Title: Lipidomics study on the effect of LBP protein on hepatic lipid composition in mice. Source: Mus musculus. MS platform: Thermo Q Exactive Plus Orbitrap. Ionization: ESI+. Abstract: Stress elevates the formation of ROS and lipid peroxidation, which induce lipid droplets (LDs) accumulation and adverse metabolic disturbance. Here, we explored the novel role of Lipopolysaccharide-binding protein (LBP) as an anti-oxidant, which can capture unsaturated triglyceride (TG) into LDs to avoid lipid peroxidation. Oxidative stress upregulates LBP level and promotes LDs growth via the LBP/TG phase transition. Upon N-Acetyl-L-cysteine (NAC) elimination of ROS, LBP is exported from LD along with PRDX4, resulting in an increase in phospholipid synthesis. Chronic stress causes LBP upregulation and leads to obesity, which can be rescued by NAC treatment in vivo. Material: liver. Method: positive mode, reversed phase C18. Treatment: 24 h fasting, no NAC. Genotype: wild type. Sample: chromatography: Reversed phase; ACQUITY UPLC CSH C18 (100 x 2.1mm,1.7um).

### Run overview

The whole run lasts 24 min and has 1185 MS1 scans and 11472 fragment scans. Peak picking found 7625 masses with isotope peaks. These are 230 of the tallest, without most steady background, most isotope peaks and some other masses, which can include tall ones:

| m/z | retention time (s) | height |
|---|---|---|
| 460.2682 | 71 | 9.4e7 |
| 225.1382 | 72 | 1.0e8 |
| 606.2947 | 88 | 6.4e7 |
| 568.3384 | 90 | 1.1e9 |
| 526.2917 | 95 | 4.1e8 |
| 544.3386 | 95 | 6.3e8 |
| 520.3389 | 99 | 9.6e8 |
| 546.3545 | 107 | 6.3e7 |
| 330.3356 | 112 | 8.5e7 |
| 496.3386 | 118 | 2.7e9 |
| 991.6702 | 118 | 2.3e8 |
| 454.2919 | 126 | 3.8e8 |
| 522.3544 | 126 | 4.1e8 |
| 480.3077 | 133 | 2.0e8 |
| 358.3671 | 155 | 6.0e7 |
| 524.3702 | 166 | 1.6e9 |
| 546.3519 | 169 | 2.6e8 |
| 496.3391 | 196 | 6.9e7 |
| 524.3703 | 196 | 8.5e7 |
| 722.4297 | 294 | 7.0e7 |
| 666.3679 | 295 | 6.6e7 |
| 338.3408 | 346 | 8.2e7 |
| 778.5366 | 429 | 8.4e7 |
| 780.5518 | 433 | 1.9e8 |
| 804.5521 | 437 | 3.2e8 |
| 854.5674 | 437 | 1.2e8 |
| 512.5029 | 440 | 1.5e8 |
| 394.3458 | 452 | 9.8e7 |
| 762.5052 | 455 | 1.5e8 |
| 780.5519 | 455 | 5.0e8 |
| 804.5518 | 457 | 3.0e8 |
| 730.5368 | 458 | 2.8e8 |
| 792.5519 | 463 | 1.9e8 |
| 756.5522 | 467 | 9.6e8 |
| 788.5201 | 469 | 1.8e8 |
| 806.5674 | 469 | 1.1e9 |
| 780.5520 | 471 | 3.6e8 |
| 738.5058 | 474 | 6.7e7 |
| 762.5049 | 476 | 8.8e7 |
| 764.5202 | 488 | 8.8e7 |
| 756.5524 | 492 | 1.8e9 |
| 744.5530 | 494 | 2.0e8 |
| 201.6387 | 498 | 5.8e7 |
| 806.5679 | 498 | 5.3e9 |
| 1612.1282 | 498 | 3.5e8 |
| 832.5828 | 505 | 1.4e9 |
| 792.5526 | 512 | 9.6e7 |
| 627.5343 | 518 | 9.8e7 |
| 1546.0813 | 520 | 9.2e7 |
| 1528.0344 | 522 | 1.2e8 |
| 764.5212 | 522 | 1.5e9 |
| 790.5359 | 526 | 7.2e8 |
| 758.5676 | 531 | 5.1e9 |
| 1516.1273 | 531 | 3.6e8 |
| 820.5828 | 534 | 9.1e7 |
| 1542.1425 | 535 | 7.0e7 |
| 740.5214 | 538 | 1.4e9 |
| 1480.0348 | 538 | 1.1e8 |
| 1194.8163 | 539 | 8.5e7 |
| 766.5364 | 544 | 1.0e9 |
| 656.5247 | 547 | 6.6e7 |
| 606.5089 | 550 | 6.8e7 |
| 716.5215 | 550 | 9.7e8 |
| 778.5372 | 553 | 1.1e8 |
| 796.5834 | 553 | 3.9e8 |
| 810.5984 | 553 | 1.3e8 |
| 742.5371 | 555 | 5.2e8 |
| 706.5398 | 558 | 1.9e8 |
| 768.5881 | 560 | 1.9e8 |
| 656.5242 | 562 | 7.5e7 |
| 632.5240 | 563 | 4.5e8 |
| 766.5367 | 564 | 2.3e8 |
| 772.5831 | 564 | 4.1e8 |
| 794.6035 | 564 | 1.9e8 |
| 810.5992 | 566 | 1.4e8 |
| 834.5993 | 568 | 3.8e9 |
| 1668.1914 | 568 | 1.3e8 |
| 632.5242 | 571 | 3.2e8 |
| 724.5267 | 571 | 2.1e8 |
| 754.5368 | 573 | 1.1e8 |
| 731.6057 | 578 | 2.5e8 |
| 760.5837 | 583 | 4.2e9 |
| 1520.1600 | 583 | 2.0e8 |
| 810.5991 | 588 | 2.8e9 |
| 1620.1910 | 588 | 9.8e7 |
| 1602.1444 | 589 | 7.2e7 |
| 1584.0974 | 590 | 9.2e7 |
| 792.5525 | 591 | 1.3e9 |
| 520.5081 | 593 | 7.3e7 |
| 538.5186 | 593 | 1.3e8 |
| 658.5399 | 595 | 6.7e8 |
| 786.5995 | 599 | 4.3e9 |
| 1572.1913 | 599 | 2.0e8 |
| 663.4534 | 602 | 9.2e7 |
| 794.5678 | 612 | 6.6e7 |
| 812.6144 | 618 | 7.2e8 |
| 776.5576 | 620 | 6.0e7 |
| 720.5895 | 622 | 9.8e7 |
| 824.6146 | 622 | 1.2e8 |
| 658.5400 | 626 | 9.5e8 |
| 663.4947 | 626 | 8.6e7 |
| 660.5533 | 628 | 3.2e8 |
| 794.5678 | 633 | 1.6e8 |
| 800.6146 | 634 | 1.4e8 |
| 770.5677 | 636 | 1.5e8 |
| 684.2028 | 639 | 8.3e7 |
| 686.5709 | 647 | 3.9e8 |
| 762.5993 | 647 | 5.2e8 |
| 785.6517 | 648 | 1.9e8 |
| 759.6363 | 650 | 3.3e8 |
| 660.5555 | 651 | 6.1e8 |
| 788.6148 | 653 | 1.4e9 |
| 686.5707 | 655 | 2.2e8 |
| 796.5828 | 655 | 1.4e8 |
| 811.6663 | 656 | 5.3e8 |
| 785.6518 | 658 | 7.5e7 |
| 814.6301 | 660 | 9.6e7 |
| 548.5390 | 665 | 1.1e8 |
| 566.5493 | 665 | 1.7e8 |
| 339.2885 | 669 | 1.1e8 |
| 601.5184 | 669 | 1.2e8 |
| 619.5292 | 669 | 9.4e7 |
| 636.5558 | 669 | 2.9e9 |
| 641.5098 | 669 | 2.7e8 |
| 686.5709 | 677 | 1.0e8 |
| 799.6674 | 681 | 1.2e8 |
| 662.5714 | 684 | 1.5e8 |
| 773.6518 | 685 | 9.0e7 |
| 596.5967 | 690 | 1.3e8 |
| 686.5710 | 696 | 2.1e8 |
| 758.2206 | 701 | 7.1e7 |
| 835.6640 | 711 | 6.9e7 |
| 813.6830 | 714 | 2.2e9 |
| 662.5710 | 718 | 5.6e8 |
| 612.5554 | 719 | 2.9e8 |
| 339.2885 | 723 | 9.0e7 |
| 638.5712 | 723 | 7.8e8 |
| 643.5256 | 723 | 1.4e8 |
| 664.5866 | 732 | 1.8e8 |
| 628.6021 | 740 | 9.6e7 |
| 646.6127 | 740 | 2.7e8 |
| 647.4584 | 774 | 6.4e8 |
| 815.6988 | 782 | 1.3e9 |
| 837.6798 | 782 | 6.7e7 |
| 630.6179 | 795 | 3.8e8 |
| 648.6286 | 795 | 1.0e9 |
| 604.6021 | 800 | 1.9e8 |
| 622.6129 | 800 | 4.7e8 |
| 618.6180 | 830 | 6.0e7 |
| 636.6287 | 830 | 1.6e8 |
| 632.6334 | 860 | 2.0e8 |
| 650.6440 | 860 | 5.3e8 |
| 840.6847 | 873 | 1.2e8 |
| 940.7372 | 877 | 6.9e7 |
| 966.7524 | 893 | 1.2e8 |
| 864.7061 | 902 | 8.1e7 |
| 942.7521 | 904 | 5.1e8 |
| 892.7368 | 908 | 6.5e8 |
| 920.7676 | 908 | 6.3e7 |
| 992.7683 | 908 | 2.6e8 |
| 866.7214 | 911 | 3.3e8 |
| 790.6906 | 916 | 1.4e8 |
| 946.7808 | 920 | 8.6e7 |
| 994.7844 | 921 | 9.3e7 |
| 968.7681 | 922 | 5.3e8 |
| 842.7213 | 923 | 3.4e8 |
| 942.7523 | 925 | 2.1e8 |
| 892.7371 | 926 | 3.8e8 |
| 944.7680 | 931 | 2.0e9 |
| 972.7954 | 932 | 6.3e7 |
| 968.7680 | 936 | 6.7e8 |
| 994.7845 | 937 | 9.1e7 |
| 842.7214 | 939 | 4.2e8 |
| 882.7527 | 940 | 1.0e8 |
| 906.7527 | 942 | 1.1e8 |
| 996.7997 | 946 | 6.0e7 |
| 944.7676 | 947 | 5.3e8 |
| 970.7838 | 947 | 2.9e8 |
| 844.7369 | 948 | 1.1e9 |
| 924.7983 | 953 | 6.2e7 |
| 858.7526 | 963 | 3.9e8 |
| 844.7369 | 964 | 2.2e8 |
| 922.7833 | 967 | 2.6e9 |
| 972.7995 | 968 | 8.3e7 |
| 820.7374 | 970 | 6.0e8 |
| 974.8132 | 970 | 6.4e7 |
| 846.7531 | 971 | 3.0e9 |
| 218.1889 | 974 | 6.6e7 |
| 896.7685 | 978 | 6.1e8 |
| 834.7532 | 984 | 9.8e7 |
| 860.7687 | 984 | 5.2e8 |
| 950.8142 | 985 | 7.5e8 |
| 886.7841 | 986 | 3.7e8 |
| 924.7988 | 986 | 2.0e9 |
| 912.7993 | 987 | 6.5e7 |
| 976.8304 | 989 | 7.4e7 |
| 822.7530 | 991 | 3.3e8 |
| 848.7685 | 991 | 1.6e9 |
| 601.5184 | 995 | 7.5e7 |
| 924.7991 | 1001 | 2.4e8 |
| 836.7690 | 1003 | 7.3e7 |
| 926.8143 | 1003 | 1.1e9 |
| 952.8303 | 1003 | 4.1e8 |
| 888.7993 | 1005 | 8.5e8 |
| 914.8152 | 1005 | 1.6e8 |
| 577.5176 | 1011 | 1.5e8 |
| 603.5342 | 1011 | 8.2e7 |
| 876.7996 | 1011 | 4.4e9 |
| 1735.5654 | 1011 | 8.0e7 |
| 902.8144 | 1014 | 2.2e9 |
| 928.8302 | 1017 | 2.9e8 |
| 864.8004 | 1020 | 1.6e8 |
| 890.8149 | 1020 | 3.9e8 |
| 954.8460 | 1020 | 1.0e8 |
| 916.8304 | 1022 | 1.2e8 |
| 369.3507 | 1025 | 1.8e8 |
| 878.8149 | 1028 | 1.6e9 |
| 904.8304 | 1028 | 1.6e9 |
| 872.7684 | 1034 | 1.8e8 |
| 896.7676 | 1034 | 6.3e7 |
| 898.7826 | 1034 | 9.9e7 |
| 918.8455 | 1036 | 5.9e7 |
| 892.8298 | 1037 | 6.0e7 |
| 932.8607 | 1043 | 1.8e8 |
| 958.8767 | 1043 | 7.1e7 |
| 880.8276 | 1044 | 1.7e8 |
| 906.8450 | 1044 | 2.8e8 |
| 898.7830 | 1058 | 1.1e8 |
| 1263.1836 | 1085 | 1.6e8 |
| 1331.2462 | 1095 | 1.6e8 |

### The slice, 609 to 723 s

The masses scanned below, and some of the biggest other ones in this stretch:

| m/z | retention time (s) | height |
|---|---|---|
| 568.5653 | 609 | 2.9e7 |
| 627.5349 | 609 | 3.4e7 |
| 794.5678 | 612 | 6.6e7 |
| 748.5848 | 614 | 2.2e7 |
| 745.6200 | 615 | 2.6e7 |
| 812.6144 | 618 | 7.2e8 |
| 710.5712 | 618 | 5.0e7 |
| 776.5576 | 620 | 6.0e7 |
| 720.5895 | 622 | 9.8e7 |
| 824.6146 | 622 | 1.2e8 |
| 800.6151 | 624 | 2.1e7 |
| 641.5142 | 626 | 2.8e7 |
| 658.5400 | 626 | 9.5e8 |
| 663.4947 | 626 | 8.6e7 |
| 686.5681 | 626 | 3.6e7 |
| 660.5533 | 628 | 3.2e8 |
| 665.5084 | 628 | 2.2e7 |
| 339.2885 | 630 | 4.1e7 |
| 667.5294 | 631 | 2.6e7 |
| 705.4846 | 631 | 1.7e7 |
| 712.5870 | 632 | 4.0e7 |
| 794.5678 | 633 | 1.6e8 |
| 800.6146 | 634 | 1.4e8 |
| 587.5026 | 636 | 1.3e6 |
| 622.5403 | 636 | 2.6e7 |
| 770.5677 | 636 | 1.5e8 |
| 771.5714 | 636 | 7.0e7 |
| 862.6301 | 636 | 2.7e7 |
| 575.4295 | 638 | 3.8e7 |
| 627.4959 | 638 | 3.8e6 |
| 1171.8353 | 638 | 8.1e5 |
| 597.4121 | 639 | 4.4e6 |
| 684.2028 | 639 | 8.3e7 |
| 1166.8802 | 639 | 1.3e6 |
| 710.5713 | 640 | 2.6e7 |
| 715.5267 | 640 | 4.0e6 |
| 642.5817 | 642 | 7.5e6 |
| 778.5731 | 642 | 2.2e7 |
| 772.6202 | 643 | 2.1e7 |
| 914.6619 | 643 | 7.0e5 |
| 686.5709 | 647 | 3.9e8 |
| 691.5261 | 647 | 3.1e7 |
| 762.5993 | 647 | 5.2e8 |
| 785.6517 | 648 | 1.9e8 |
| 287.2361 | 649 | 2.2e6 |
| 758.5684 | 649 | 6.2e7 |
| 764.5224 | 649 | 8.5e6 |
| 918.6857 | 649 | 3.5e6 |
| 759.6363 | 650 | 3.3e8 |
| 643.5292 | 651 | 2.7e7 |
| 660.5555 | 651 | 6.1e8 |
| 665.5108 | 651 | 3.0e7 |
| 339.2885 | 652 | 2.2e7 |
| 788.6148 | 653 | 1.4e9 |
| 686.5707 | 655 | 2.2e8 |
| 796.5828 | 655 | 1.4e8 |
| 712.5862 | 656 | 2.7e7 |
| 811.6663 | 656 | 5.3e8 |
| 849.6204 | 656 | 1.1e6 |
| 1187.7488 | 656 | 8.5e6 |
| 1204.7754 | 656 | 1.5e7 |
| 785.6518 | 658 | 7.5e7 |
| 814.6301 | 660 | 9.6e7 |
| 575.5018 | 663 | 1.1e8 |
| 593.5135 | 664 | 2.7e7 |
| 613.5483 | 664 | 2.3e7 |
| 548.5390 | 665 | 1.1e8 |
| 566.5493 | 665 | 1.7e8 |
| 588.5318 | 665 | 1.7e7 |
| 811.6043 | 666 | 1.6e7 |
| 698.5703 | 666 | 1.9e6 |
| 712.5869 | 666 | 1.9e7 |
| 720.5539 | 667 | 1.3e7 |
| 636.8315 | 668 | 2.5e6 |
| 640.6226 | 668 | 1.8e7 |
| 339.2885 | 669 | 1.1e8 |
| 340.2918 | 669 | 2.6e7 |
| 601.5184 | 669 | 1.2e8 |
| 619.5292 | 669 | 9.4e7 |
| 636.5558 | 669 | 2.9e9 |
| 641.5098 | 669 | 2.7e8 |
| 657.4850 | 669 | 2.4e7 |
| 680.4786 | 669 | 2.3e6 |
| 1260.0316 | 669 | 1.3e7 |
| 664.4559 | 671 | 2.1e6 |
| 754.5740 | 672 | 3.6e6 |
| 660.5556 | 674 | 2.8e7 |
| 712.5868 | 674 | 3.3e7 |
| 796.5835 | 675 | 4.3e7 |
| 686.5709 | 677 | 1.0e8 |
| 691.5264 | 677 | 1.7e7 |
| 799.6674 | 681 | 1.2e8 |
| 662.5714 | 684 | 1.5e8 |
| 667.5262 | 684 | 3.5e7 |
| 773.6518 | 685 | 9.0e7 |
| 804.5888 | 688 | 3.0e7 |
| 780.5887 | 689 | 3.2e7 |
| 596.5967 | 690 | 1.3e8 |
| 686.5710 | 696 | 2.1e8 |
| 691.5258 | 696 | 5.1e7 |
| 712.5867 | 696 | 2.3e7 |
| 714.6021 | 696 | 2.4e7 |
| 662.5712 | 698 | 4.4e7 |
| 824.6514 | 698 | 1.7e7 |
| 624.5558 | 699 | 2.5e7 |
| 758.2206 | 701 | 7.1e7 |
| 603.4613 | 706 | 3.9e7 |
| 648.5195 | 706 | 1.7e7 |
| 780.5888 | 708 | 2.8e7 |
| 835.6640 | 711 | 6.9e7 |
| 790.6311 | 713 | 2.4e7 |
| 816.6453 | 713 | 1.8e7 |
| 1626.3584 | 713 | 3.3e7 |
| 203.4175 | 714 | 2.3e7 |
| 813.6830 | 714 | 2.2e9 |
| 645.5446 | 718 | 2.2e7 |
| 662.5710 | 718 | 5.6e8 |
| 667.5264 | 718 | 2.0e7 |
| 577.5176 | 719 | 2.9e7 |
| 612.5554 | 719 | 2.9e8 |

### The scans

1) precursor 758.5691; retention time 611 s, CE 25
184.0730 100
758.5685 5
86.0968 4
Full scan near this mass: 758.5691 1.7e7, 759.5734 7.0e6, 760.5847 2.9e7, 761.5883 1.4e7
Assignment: [M+H]+ of PC 34:2, C42H80NO8P. (p = 0.99).
Peak formulas, by exact mass:
- 758.5685: precursor
- 184.0730: C5H15NO4P+

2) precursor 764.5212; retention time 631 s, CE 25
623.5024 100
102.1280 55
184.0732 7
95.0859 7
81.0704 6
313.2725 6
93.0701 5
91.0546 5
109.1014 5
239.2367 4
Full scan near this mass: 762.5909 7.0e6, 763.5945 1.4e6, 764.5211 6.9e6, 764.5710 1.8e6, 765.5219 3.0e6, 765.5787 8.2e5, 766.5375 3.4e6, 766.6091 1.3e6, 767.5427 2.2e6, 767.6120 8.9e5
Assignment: Composition C43H75NO8P+; not identified further.

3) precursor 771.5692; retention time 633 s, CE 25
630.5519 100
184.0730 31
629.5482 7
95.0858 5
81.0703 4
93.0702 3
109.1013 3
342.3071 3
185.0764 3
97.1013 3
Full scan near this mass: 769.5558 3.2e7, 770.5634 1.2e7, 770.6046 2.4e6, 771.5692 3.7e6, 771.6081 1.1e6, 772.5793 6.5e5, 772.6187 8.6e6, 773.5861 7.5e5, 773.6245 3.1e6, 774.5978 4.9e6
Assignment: Composition C43H81NO8P+; not identified further. What was isolated is the M+1 isotope of that ion. (p = 0.94)

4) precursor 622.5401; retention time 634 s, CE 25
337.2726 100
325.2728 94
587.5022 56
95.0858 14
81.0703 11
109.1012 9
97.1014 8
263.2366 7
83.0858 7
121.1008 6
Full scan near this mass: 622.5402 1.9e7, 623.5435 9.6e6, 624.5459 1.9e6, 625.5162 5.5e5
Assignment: Level 3: DG 17:1_18:2 | C38H68O5 | [M+NH4]+.
Peak formulas, by exact mass:
- 587.5022: C38H67O4+ (H2O + NH3 lost)
- 263.2366: C18H31O+
- 121.1008: C9H13+
- 109.1012: C8H13+
- 97.1014: C7H13+
- 95.0858: C7H11+
- 83.0858: C6H11+
- 81.0703: C6H9+

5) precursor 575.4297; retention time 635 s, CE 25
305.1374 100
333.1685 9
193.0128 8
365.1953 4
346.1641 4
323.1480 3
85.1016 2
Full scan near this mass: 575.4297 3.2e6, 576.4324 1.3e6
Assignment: Tentative composition C35H59O6+. The call may need more than this one scan.

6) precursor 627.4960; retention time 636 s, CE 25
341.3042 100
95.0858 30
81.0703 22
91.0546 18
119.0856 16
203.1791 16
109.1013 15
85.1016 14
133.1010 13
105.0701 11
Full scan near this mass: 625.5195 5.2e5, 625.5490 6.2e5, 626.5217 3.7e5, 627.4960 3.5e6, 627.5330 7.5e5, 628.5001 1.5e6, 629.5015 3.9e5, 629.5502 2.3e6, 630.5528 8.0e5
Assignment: Comes out with scan 4, and the two masses fit one molecule, C38H68O5, as [M+NH4]+ there and [M+Na]+ here. So this ion is probably C38H68NaO5+.
Peak formulas, by exact mass:
- 341.3042: C21H41O3+
- 203.1791: C15H23+
- 133.1010: C10H13+
- 119.0856: C9H11+
- 109.1013: C8H13+
- 105.0701: C8H9+
- 95.0858: C7H11+
- 91.0546: C7H7+
- 85.1016: C6H13+
- 81.0703: C6H9+

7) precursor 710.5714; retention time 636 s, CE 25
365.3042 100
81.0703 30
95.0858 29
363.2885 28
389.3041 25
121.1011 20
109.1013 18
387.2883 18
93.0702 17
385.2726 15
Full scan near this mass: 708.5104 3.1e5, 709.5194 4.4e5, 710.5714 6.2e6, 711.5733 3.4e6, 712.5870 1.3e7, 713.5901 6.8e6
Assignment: Level 3: DG 42:8 | C45H72O5 | [M+NH4]+. Sum composition; the individual chains are not resolved.
Peak formulas, by exact mass:
- 389.3041: C25H41O3+
- 365.3042: C23H41O3+
- 363.2885: C23H39O3+
- 121.1011: C9H13+
- 109.1013: C8H13+
- 95.0858: C7H11+
- 93.0702: C7H9+
- 81.0703: C6H9+

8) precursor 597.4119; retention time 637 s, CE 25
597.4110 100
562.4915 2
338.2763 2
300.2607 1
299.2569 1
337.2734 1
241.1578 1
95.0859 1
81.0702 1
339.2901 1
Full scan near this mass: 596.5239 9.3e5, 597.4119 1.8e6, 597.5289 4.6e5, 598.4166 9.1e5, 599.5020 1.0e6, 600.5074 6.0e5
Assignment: Elutes with scan 5, and the two masses fit one molecule, C35H58O6, as [M+H]+ there and [M+Na]+ here. The ion is then C35H58NaO6+.

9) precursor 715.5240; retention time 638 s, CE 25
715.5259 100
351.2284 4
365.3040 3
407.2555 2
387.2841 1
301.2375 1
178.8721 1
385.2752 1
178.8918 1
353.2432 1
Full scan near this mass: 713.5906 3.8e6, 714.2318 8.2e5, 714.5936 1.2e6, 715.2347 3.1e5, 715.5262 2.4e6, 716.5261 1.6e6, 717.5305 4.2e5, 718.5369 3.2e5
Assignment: Comes out with scan 7, and together they fit one molecule, C45H72O5, as [M+NH4]+ there and [M+Na]+ here. So this ion is probably C45H72NaO5+.

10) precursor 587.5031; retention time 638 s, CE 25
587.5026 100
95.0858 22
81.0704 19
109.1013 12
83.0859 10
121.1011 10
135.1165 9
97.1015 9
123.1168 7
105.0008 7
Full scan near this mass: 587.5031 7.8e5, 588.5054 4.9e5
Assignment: Appears at about the same time as scan 4, and together they fit one molecule, C38H68O5, as [M+NH4]+ there and [M+H-H2O]+ here. That would make the ion C38H67O4+.
Peak formulas, by exact mass:
- 587.5026: precursor
- 135.1165: C10H15+
- 123.1168: C9H15+
- 121.1011: C9H13+
- 109.1013: C8H13+
- 97.1015: C7H13+
- 95.0858: C7H11+
- 83.0859: C6H11+
- 81.0704: C6H9+

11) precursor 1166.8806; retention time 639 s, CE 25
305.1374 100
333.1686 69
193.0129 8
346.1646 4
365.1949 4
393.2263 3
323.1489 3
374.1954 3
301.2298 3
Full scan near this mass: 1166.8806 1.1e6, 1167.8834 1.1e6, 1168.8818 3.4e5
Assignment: Comes out with scan 5, and together they fit one molecule, C35H58O6, as [M+H]+ there and [2M+NH4]+ here. The ion is then C70H120NO12+.

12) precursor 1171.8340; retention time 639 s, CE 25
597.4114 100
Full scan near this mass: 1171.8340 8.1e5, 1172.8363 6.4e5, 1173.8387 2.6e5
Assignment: Elutes with scan 5, and together they fit one molecule, C35H58O6, as [M+H]+ there and [2M+Na]+ here. The ion is then C70H116NaO12+.

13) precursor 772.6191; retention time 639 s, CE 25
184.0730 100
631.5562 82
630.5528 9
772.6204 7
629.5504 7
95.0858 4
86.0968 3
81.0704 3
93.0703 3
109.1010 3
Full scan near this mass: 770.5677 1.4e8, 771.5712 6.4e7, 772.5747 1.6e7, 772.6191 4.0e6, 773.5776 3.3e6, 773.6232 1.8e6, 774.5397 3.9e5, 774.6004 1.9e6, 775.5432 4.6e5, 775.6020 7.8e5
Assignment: [M+H]+ of PC O-36:2, C44H86NO7P. (p = 0.93).
Peak formulas, by exact mass:
- 772.6204: precursor
- 629.5504: C41H73O4+
- 184.0730: C5H15NO4P+
- 95.0858: C7H11+

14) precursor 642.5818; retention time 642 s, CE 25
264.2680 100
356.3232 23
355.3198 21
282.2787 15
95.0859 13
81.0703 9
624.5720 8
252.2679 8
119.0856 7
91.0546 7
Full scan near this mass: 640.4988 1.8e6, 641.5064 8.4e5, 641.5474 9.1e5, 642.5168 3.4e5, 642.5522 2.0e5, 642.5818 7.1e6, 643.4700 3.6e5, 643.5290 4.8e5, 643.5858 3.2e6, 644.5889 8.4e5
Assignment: Ion C42H76NO3+; neutral C42H75NO3, RDBE 6; structure open.
Peak formulas, by exact mass:
- 624.5720: C42H74NO2+ (H2O lost)
- 355.3198: C22H43O3+
- 282.2787: C18H36NO+
- 264.2680: C18H34N+
- 252.2679: C17H34N+
- 119.0856: C9H11+
- 95.0859: C7H11+
- 91.0546: C7H7+
- 81.0703: C6H9+

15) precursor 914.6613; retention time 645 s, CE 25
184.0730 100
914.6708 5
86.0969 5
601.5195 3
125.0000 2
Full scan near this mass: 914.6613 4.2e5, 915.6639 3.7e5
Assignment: Fragments are those of a phosphatidylcholine. Mass fits PC 46:8, C54H92NO8P, as [M+H]+. Only the total of carbons and double bonds is known.
Peak formulas, by exact mass:
- 914.6708: precursor
- 184.0730: C5H15NO4P+
- 86.0969: C5H12N+

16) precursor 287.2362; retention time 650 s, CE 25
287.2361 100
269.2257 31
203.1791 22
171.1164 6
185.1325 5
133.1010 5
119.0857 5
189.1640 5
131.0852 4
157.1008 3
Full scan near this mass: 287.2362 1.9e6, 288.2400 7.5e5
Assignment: Composition C20H31O+; not identified further. Possibly formed in the source. (p = 1.00).
Peak formulas, by exact mass:
- 287.2361: precursor
- 269.2257: C20H29+ (H2O lost)
- 203.1791: C15H23+ (C5H8O lost)
- 189.1640: C14H21+ (C6H10O lost)
- 185.1325: C14H17+
- 171.1164: C13H15+
- 157.1008: C12H13+
- 133.1010: C10H13+
- 131.0852: C10H11+
- 119.0857: C9H11+

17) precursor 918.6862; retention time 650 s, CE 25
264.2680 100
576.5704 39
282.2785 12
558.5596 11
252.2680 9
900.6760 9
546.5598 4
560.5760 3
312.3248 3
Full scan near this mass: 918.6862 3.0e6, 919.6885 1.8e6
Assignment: Ion C50H96NO13+, likely [M+H]+ of C50H95NO13; structure open. (p = 0.99). Class: Sphingolipids.
Peak formulas, by exact mass:
- 900.6760: C50H94NO12+ (H2O lost)
- 576.5704: C38H74NO2+
- 558.5596: C38H72NO+
- 282.2785: C18H36NO+
- 264.2680: C18H34N+
- 252.2680: C17H34N+

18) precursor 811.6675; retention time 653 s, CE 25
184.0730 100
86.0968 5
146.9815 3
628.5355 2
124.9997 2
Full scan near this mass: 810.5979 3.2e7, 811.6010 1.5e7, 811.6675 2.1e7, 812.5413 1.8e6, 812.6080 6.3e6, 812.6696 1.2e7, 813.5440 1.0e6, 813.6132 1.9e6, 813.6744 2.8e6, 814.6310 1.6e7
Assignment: [M+H]+ of SM 42:3;O2, C47H91N2O6P. (p = 0.99).
Peak formulas, by exact mass:
- 184.0730: C5H15NO4P+
- 86.0968: C5H12N+

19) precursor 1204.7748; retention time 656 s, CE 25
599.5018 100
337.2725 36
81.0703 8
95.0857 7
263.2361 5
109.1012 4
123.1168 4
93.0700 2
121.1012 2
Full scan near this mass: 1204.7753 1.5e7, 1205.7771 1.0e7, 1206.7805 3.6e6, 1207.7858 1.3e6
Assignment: Tentative composition C63H116NO16P2+. Another ion of the same compound would help confirm this. Much of the strong signal is not assigned to this ion.

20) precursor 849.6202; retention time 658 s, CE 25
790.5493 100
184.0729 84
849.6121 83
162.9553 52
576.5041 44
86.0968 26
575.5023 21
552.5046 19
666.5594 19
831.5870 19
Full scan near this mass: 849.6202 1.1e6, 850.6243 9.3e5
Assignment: Appears at about the same time as scan 18, and the two masses fit one molecule, C47H91N2O6P, as [M+H]+ there and [M+K]+ here. Without that clue: Neutral losses: C3H9N to 790.5493. Small ions: 86.0968 C5H12N+.

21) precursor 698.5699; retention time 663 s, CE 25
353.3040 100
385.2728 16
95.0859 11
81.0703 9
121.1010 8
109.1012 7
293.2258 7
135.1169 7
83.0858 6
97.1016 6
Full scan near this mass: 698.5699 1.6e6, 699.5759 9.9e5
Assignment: Composition C44H76NO5+; not identified further.

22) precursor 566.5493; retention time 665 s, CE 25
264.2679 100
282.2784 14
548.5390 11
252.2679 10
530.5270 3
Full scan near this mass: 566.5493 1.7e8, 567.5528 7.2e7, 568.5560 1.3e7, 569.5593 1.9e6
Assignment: Fragments are those of a ceramide. Mass fits Cer 18:1;O2/18:0, C36H71NO3, as [M+H]+.
Peak formulas, by exact mass:
- 548.5390: C36H70NO2+ (H2O lost)
- 264.2679: C18H34N+

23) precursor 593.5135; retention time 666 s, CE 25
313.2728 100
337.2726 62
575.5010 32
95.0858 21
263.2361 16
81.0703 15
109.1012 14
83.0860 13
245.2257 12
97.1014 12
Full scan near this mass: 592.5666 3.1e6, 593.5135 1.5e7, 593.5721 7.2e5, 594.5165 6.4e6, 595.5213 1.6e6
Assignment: Composition C37H69O5+; not identified further.

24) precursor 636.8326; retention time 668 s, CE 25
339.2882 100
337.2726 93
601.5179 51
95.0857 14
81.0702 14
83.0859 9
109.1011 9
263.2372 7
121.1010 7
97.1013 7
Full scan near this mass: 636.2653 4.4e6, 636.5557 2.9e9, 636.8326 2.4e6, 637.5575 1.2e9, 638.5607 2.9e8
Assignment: Small ions: 121.1010 C9H13+, 109.1011 C8H13+, 97.1013 C7H13+, 95.0857 C7H11+, 83.0859 C6H11+, 81.0702 C6H9+. The spectrum may be mixed.

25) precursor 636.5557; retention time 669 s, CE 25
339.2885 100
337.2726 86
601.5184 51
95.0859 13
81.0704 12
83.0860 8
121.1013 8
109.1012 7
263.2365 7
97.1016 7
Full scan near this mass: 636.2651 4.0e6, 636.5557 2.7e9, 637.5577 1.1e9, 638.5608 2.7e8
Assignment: DG 18:1_18:2, C39H70O5, [M+NH4]+; diacylglycerol by its class-specific fragments.
Peak formulas, by exact mass:
- 601.5184: C39H69O4+ (H2O + NH3 lost)
- 339.2885: C21H39O3+
- 263.2365: C18H31O+
- 121.1013: C9H13+
- 109.1012: C8H13+
- 97.1016: C7H13+
- 95.0859: C7H11+
- 83.0860: C6H11+
- 81.0704: C6H9+

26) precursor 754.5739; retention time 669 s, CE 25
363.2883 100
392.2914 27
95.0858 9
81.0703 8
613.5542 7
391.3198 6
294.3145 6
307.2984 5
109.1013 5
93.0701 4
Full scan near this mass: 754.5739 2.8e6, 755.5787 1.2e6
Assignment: Composition C43H81NO7P+; not identified further.

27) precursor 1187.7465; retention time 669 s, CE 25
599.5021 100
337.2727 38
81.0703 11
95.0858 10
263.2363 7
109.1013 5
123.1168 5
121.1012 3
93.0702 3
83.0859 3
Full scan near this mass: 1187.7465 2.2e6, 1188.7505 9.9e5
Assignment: Tentative composition C63H113O16P2+. Much of the strong signal is not assigned to this ion.

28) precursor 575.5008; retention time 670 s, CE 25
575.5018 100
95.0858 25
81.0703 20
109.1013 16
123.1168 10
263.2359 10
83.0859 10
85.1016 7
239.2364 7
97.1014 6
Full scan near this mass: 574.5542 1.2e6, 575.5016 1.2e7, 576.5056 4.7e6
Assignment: Ion C37H67O4+, likely [M+H-H2O]+ of C37H68O5; structure open. A better scan would help confirm this. (p = 0.88).
Peak formulas, by exact mass:
- 575.5018: precursor
- 239.2364: C16H31O+
- 123.1168: C9H15+
- 109.1013: C8H13+
- 97.1014: C7H13+
- 95.0858: C7H11+
- 85.1016: C6H13+
- 83.0859: C6H11+
- 81.0703: C6H9+

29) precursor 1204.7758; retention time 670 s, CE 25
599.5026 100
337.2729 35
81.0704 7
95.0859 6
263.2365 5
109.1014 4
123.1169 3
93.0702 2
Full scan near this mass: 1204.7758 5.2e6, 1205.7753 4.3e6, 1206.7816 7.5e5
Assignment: Tentative composition C63H116NO16P2+. Another ion of the same compound would help confirm this. Much of the strong signal is not assigned to this ion.

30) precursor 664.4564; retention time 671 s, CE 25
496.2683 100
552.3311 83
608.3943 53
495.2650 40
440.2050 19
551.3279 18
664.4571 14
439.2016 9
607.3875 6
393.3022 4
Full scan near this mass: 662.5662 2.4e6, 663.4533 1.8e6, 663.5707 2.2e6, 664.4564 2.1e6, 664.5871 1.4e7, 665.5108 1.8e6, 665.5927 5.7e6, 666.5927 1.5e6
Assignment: Composition C42H64O4P+; not identified further. What was isolated is the M+1 isotope of that ion. The spectrum may be mixed.

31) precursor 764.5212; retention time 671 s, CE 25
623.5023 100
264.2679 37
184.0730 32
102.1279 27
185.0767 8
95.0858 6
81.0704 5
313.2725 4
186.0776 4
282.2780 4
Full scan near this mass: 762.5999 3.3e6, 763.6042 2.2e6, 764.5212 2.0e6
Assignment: Composition C43H75NO8P+; not identified further.

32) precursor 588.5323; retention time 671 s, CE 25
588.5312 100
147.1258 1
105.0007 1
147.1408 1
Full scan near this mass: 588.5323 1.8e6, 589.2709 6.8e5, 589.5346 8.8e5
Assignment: Comes out with scan 22, and the two masses fit one molecule, C36H71NO3, as [M+H]+ there and [M+Na]+ here. So this ion is probably C36H71NNaO3+.

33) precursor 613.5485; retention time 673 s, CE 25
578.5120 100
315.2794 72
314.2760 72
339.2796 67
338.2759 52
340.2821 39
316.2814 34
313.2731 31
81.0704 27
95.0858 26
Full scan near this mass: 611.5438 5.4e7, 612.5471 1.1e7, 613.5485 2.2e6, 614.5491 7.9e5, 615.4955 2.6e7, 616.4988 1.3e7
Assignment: Neutral losses: H2O + NH3 to 578.5120. Small ions: 95.0858 C7H11+, 81.0704 C6H9+.

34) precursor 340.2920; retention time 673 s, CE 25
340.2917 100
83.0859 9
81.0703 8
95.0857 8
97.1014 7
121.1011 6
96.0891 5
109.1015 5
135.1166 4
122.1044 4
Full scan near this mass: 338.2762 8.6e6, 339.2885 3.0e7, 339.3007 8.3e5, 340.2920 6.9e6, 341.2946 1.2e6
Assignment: [M+H-H2O]+ of MG 18:1, C21H40O4. What was isolated is the M+1 isotope of that ion. (p = 0.91)

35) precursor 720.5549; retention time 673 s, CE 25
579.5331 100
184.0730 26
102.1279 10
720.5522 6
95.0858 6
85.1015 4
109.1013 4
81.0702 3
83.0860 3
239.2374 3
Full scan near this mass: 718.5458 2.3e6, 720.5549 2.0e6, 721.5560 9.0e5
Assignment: Composition C39H79NO8P+; not identified further.

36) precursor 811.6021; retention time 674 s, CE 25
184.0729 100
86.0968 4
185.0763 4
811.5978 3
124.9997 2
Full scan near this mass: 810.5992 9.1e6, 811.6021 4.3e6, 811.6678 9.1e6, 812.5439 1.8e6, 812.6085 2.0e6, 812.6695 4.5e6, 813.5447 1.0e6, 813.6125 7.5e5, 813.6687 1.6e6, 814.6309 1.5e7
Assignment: [M+H]+ of PC 38:4, C46H84NO8P. What was isolated is the M+1 isotope of that ion. (p = 0.93) The spectrum may be mixed.

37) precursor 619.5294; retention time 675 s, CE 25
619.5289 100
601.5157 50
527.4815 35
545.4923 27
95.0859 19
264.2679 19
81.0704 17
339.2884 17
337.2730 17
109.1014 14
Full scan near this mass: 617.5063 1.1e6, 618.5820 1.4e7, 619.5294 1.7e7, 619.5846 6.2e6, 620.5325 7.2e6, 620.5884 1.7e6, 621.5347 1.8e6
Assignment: Comes out with scan 25, and together they fit one molecule, C39H70O5, as [M+NH4]+ there and [M+H]+ here. The ion is then C39H71O5+.
Peak formulas, by exact mass:
- 619.5289: precursor
- 545.4923: C36H65O3+ (C3H6O2 lost)
- 527.4815: C36H63O2+ (C3H8O3 lost)
- 337.2730: C21H37O3+
- 109.1014: C8H13+
- 95.0859: C7H11+
- 81.0704: C6H9+

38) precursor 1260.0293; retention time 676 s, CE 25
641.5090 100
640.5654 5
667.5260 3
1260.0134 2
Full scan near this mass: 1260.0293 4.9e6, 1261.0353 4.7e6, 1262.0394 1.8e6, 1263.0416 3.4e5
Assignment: Appears at about the same time as scan 25, and together they fit one molecule, C39H70O5, as [M+NH4]+ there and [2M+Na]+ here. The ion is then C78H140NaO10+.

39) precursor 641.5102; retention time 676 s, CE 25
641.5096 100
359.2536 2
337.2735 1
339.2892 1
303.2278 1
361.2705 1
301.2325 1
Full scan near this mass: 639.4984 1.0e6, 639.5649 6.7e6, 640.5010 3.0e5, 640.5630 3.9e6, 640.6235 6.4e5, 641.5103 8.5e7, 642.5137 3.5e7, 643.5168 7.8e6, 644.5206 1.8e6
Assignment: Appears at about the same time as scan 25, and together they fit one molecule, C39H70O5, as [M+NH4]+ there and [M+Na]+ here. So this ion is probably C39H70NaO5+.
Peak formulas, by exact mass:
- 641.5096: precursor
- 361.2705: C21H38NaO3+

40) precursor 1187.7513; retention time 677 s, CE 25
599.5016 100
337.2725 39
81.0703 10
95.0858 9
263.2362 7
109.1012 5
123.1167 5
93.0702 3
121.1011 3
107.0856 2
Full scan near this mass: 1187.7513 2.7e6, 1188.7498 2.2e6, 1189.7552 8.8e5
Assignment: Tentative composition C63H113O16P2+. Much of the strong signal is not assigned to this ion.

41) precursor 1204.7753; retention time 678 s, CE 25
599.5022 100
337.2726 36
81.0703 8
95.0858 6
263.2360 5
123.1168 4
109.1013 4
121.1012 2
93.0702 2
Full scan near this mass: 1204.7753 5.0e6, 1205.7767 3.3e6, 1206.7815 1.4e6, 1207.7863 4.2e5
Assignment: Tentative composition C63H116NO16P2+. Another ion of the same compound would help confirm this. Much of the strong signal is not assigned to this ion.

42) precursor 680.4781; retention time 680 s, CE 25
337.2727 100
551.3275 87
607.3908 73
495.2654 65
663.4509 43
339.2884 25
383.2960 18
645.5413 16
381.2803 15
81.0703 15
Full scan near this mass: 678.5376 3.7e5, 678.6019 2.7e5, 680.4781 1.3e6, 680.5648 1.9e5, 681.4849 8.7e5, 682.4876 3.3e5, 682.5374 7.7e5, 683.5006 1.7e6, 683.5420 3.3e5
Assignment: Tentative composition C42H67NO4P+. (p = 0.60).
Peak formulas, by exact mass:
- 607.3908: C38H56O4P+ (C4H11N lost)
- 551.3275: C34H48O4P+
- 495.2654: C30H40O4P+
- 81.0703: C6H9+

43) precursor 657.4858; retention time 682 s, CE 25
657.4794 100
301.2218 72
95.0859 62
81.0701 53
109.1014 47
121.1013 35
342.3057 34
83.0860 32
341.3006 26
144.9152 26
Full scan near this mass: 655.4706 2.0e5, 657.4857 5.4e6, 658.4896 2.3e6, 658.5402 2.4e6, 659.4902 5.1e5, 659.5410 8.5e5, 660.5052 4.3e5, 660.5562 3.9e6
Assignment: This mass peaks at the same time as that of scan 25, and the two masses fit one molecule, C39H70O5, as [M+NH4]+ there and [M+K]+ here. That would make the ion C39H70KO5+.
Peak formulas, by exact mass:
- 657.4794: precursor
- 121.1013: C9H13+
- 109.1014: C8H13+
- 95.0859: C7H11+
- 83.0860: C6H11+
- 81.0701: C6H9+

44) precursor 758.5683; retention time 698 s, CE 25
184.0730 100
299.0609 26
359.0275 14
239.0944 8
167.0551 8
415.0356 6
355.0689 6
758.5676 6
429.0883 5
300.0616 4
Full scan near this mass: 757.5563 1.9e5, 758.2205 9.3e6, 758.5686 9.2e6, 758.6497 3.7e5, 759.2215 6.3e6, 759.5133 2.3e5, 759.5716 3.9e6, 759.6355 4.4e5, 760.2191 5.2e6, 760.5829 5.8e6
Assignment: Ion C42H81NO8P+, likely [M+H]+ of C42H80NO8P; structure open. (p = 0.89) Class: Glycerophospholipids. The spectrum may be mixed.
Peak formulas, by exact mass:
- 758.5676: precursor
- 184.0730: C5H15NO4P+

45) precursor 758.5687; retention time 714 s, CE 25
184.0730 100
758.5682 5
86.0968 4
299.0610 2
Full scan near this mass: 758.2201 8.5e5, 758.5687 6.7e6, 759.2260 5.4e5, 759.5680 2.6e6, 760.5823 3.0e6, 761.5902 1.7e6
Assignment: PC 34:2, C42H80NO8P, [M+H]+; phosphatidylcholine by its class-specific fragments. Sum composition; the individual chains are not resolved.
Peak formulas, by exact mass:
- 758.5682: precursor
- 184.0730: C5H15NO4P+

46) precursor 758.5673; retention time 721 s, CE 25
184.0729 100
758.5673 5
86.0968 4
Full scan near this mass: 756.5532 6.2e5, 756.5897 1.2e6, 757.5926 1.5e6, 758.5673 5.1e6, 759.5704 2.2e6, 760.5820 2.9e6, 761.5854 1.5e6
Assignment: [M+H]+ of PC 34:2, C42H80NO8P. (p = 0.99).
Peak formulas, by exact mass:
- 758.5673: precursor
- 184.0729: C5H15NO4P+

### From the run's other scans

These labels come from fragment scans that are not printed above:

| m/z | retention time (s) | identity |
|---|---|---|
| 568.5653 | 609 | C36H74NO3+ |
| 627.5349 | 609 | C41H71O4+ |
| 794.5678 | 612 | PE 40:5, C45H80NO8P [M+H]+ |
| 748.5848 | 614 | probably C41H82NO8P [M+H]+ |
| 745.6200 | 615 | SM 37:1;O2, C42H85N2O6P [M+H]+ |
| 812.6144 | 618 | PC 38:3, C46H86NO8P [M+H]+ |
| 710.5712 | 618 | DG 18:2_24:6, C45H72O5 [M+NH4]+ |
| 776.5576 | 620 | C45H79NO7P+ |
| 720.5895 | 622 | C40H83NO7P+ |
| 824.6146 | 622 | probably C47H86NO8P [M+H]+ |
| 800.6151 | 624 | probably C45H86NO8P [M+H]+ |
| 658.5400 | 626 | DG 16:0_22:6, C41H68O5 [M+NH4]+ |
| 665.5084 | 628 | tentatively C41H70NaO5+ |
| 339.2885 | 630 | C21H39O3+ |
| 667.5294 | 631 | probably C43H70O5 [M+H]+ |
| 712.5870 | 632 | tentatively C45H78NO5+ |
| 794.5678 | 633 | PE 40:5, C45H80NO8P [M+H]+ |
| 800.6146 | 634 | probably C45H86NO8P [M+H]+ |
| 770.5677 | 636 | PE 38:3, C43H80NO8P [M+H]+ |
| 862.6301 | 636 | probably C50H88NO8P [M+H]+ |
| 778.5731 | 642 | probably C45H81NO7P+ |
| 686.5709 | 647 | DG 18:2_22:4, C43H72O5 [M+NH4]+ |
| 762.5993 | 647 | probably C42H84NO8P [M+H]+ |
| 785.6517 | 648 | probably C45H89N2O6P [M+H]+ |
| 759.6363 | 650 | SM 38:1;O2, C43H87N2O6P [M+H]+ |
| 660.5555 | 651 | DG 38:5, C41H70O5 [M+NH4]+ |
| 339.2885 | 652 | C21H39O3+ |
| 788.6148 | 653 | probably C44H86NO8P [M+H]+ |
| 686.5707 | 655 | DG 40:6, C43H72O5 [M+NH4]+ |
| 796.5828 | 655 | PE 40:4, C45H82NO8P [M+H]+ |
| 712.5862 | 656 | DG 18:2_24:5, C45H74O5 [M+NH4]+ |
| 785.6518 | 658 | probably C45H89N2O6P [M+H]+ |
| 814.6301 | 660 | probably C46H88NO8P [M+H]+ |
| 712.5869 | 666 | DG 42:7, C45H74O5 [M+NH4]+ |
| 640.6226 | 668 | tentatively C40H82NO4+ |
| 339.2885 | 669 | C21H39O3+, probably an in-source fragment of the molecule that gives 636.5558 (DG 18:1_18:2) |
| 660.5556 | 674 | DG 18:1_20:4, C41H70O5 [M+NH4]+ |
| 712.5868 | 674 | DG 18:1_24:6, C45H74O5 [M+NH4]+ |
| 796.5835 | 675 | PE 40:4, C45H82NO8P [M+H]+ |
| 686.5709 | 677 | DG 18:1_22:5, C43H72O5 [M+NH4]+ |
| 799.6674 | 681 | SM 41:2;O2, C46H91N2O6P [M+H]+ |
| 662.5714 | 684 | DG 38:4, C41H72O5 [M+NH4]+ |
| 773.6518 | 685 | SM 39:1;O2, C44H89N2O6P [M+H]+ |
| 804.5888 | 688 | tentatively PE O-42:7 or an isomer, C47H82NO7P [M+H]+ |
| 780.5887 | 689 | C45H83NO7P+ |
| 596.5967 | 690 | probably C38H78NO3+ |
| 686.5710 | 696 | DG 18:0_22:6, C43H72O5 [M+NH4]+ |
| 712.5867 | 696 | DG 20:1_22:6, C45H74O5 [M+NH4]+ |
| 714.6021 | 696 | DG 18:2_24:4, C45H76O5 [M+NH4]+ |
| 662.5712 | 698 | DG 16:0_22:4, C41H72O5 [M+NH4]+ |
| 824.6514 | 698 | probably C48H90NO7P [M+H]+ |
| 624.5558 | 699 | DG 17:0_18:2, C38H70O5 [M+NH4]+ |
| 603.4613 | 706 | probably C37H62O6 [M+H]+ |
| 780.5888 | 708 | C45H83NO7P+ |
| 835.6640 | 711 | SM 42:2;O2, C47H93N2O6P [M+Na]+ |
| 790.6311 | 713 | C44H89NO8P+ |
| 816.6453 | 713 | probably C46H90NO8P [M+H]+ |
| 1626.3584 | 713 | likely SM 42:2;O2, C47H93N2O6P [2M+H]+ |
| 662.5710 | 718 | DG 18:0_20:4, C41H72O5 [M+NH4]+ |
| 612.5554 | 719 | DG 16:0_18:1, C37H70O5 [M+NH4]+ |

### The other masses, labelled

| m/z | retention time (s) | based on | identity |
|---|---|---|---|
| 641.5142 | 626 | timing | probably [M+H]+ of the molecule that gives 658.5400 (DG 16:0_22:6) |
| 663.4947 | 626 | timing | probably [M+Na]+ of the molecule that gives 658.5400 (DG 16:0_22:6) |
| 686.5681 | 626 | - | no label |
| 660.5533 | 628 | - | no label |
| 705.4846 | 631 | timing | probably [M+K]+ of the molecule that gives 667.5294 (C43H70O5) |
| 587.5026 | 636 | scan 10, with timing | probably [M+H-H2O]+ of the molecule that gives 622.5403 (DG 17:1_18:2) |
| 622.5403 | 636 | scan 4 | DG 17:1_18:2, C38H68O5 [M+NH4]+ |
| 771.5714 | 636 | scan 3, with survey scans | probably an isotope peak of 770.5677 |
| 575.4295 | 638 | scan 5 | tentatively C35H59O6+, which with 597.4121, 1171.8353 and 1166.8802 fits [M+H]+ of C35H58O6 |
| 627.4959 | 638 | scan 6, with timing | probably [M+Na]+ of the molecule that gives 622.5403 (DG 17:1_18:2) |
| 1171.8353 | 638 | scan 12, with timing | probably [2M+Na]+ of the molecule that gives 575.4295 (tentatively C35H58O6) |
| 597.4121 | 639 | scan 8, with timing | probably [M+Na]+ of the molecule that gives 575.4295 (tentatively C35H58O6) |
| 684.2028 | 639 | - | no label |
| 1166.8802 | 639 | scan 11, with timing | probably [2M+NH4]+ of the molecule that gives 575.4295 (tentatively C35H58O6) |
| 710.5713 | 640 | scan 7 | DG 42:8, C45H72O5 [M+NH4]+ |
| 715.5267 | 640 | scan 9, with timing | probably [M+Na]+ of the molecule that gives 710.5713 (DG 42:8) |
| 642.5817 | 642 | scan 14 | C42H76NO3+ |
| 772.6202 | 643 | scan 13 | PC O-36:2, C44H86NO7P [M+H]+ |
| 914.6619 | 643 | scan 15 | PC 46:8, C54H92NO8P [M+H]+ |
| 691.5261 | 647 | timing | probably [M+Na]+ of the molecule that gives 686.5709 (DG 18:2_22:4) |
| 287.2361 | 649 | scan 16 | C20H31O+ |
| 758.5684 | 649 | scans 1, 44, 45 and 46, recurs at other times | PC 34:2, C42H80NO8P [M+H]+ (perhaps background, or a peak's tail) |
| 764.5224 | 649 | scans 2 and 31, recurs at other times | probably C43H75NO8P+ (perhaps background, or a peak's tail) |
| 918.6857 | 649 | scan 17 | probably C50H95NO13 [M+H]+ |
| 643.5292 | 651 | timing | probably [M+H]+ of the molecule that gives 660.5555 (DG 38:5) |
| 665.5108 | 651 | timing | probably [M+Na]+ of the molecule that gives 660.5555 (DG 38:5) |
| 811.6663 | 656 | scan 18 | SM 42:3;O2, C47H91N2O6P [M+H]+ |
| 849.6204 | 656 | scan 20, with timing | probably [M+K]+ of the molecule that gives 811.6663 (SM 42:3;O2) |
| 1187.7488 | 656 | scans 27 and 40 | tentatively C63H113O16P2+ (the spectrum may be mixed) |
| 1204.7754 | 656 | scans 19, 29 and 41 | tentatively C63H116NO16P2+ (the spectrum may be mixed) |
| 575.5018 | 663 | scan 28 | probably C37H68O5 [M+H-H2O]+ |
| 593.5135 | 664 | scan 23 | probably C37H69O5+ |
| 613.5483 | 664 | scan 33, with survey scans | probably an isotope peak of 610.5399 |
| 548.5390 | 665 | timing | probably [M+H-H2O]+ of the molecule that gives 566.5493 (Cer 18:1;O2/18:0) |
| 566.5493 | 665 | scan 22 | Cer 18:1;O2/18:0, C36H71NO3 [M+H]+ |
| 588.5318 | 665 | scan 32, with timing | probably [M+Na]+ of the molecule that gives 566.5493 (Cer 18:1;O2/18:0) |
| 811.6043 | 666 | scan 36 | perhaps an isotope peak of C46H85NO8P+ |
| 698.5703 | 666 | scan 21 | probably C44H76NO5+ |
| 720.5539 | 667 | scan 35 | probably C39H79NO8P+ |
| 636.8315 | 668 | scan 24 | no label |
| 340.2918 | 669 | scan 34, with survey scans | probably an isotope peak of 339.2885 |
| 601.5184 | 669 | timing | probably [M+H-H2O]+ of the molecule that gives 636.5558 (DG 18:1_18:2) |
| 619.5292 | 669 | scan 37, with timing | probably [M+H]+ of the molecule that gives 636.5558 (DG 18:1_18:2) |
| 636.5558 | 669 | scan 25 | DG 18:1_18:2, C39H70O5 [M+NH4]+ |
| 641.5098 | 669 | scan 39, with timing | probably [M+Na]+ of the molecule that gives 636.5558 (DG 18:1_18:2) |
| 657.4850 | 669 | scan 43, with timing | probably [M+K]+ of the molecule that gives 636.5558 (DG 18:1_18:2) |
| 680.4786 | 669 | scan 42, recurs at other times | tentatively C42H67NO4P+ (perhaps background, or a peak's tail) |
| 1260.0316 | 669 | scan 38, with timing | probably [2M+Na]+ of the molecule that gives 636.5558 (DG 18:1_18:2) |
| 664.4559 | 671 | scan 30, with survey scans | probably an isotope peak of 663.4532 |
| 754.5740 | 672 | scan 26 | probably C43H81NO7P+ |
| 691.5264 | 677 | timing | probably [M+Na]+ of the molecule that gives 686.5709 (DG 18:1_22:5) |
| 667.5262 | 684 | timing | probably [M+Na]+ of the molecule that gives 662.5714 (DG 38:4) |
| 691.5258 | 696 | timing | probably [M+Na]+ of the molecule that gives 686.5710 (DG 18:0_22:6) |
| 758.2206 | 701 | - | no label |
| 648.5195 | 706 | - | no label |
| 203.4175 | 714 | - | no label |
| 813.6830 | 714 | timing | probably [M+H]+ of the molecule that gives 1626.3584 (likely SM 42:2;O2) |
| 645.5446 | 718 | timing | probably [M+H]+ of the molecule that gives 662.5710 (DG 18:0_20:4) |
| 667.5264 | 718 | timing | probably [M+Na]+ of the molecule that gives 662.5710 (DG 18:0_20:4) |
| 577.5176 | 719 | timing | probably [M+H-H2O]+ of the molecule that gives 612.5554 (DG 16:0_18:1) |

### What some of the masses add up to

- At 626 s, 3 masses probably come from one molecule, DG 16:0_22:6 (C41H68O5): 658.5400 [M+NH4]+, 641.5142 [M+H]+ and 663.4947 [M+Na]+.
- At 631 s, 2 masses probably come from one molecule, C43H70O5: 667.5294 [M+H]+ and 705.4846 [M+K]+.
- At 636 s, 3 masses probably come from one molecule, DG 17:1_18:2 (C38H68O5): 622.5403 [M+NH4]+, 627.4959 [M+Na]+ and 587.5026 [M+H-H2O]+.
- At 638 s, 4 masses probably come from one molecule, C35H58O6: 575.4295 [M+H]+, 597.4121 [M+Na]+, 1171.8353 [2M+Na]+ and 1166.8802 [2M+NH4]+.
- At 640 s, 2 masses probably come from one molecule, DG 42:8 (C45H72O5): 710.5713 [M+NH4]+ and 715.5267 [M+Na]+.
- At 647 s, 2 masses probably come from one molecule, DG 18:2_22:4 (C43H72O5): 686.5709 [M+NH4]+ and 691.5261 [M+Na]+.
- At 651 s, 3 masses probably come from one molecule, DG 38:5 (C41H70O5): 660.5555 [M+NH4]+, 643.5292 [M+H]+ and 665.5108 [M+Na]+.
- At 656 s, 2 masses probably come from one molecule, SM 42:3;O2 (C47H91N2O6P): 811.6663 [M+H]+ and 849.6204 [M+K]+.
- At 665 s, 3 masses probably come from one molecule, Cer 18:1;O2/18:0 (C36H71NO3): 566.5493 [M+H]+, 588.5318 [M+Na]+ and 548.5390 [M+H-H2O]+.
- At 669 s, 7 masses probably come from one molecule, DG 18:1_18:2 (C39H70O5): 636.5558 [M+NH4]+, 619.5292 [M+H]+, 641.5098 [M+Na]+, 657.4850 [M+K]+, 601.5184 [M+H-H2O]+, 1260.0316 [2M+Na]+ and 339.2885 fragment.
- At 677 s, 2 masses probably come from one molecule, DG 18:1_22:5 (C43H72O5): 686.5709 [M+NH4]+ and 691.5264 [M+Na]+.
- At 684 s, 2 masses probably come from one molecule, DG 38:4 (C41H72O5): 662.5714 [M+NH4]+ and 667.5262 [M+Na]+.
- At 696 s, 2 masses probably come from one molecule, DG 18:0_22:6 (C43H72O5): 686.5710 [M+NH4]+ and 691.5258 [M+Na]+.
- At 713 s, 2 masses probably come from one molecule, likely SM 42:2;O2 (C47H93N2O6P): 1626.3584 [2M+H]+ and 813.6830 [M+H]+.
- At 718 s, 3 masses probably come from one molecule, DG 18:0_20:4 (C41H72O5): 662.5710 [M+NH4]+, 645.5446 [M+H]+ and 667.5264 [M+Na]+.
- At 719 s, 2 masses probably come from one molecule, DG 16:0_18:1 (C37H70O5): 612.5554 [M+NH4]+ and 577.5176 [M+H-H2O]+.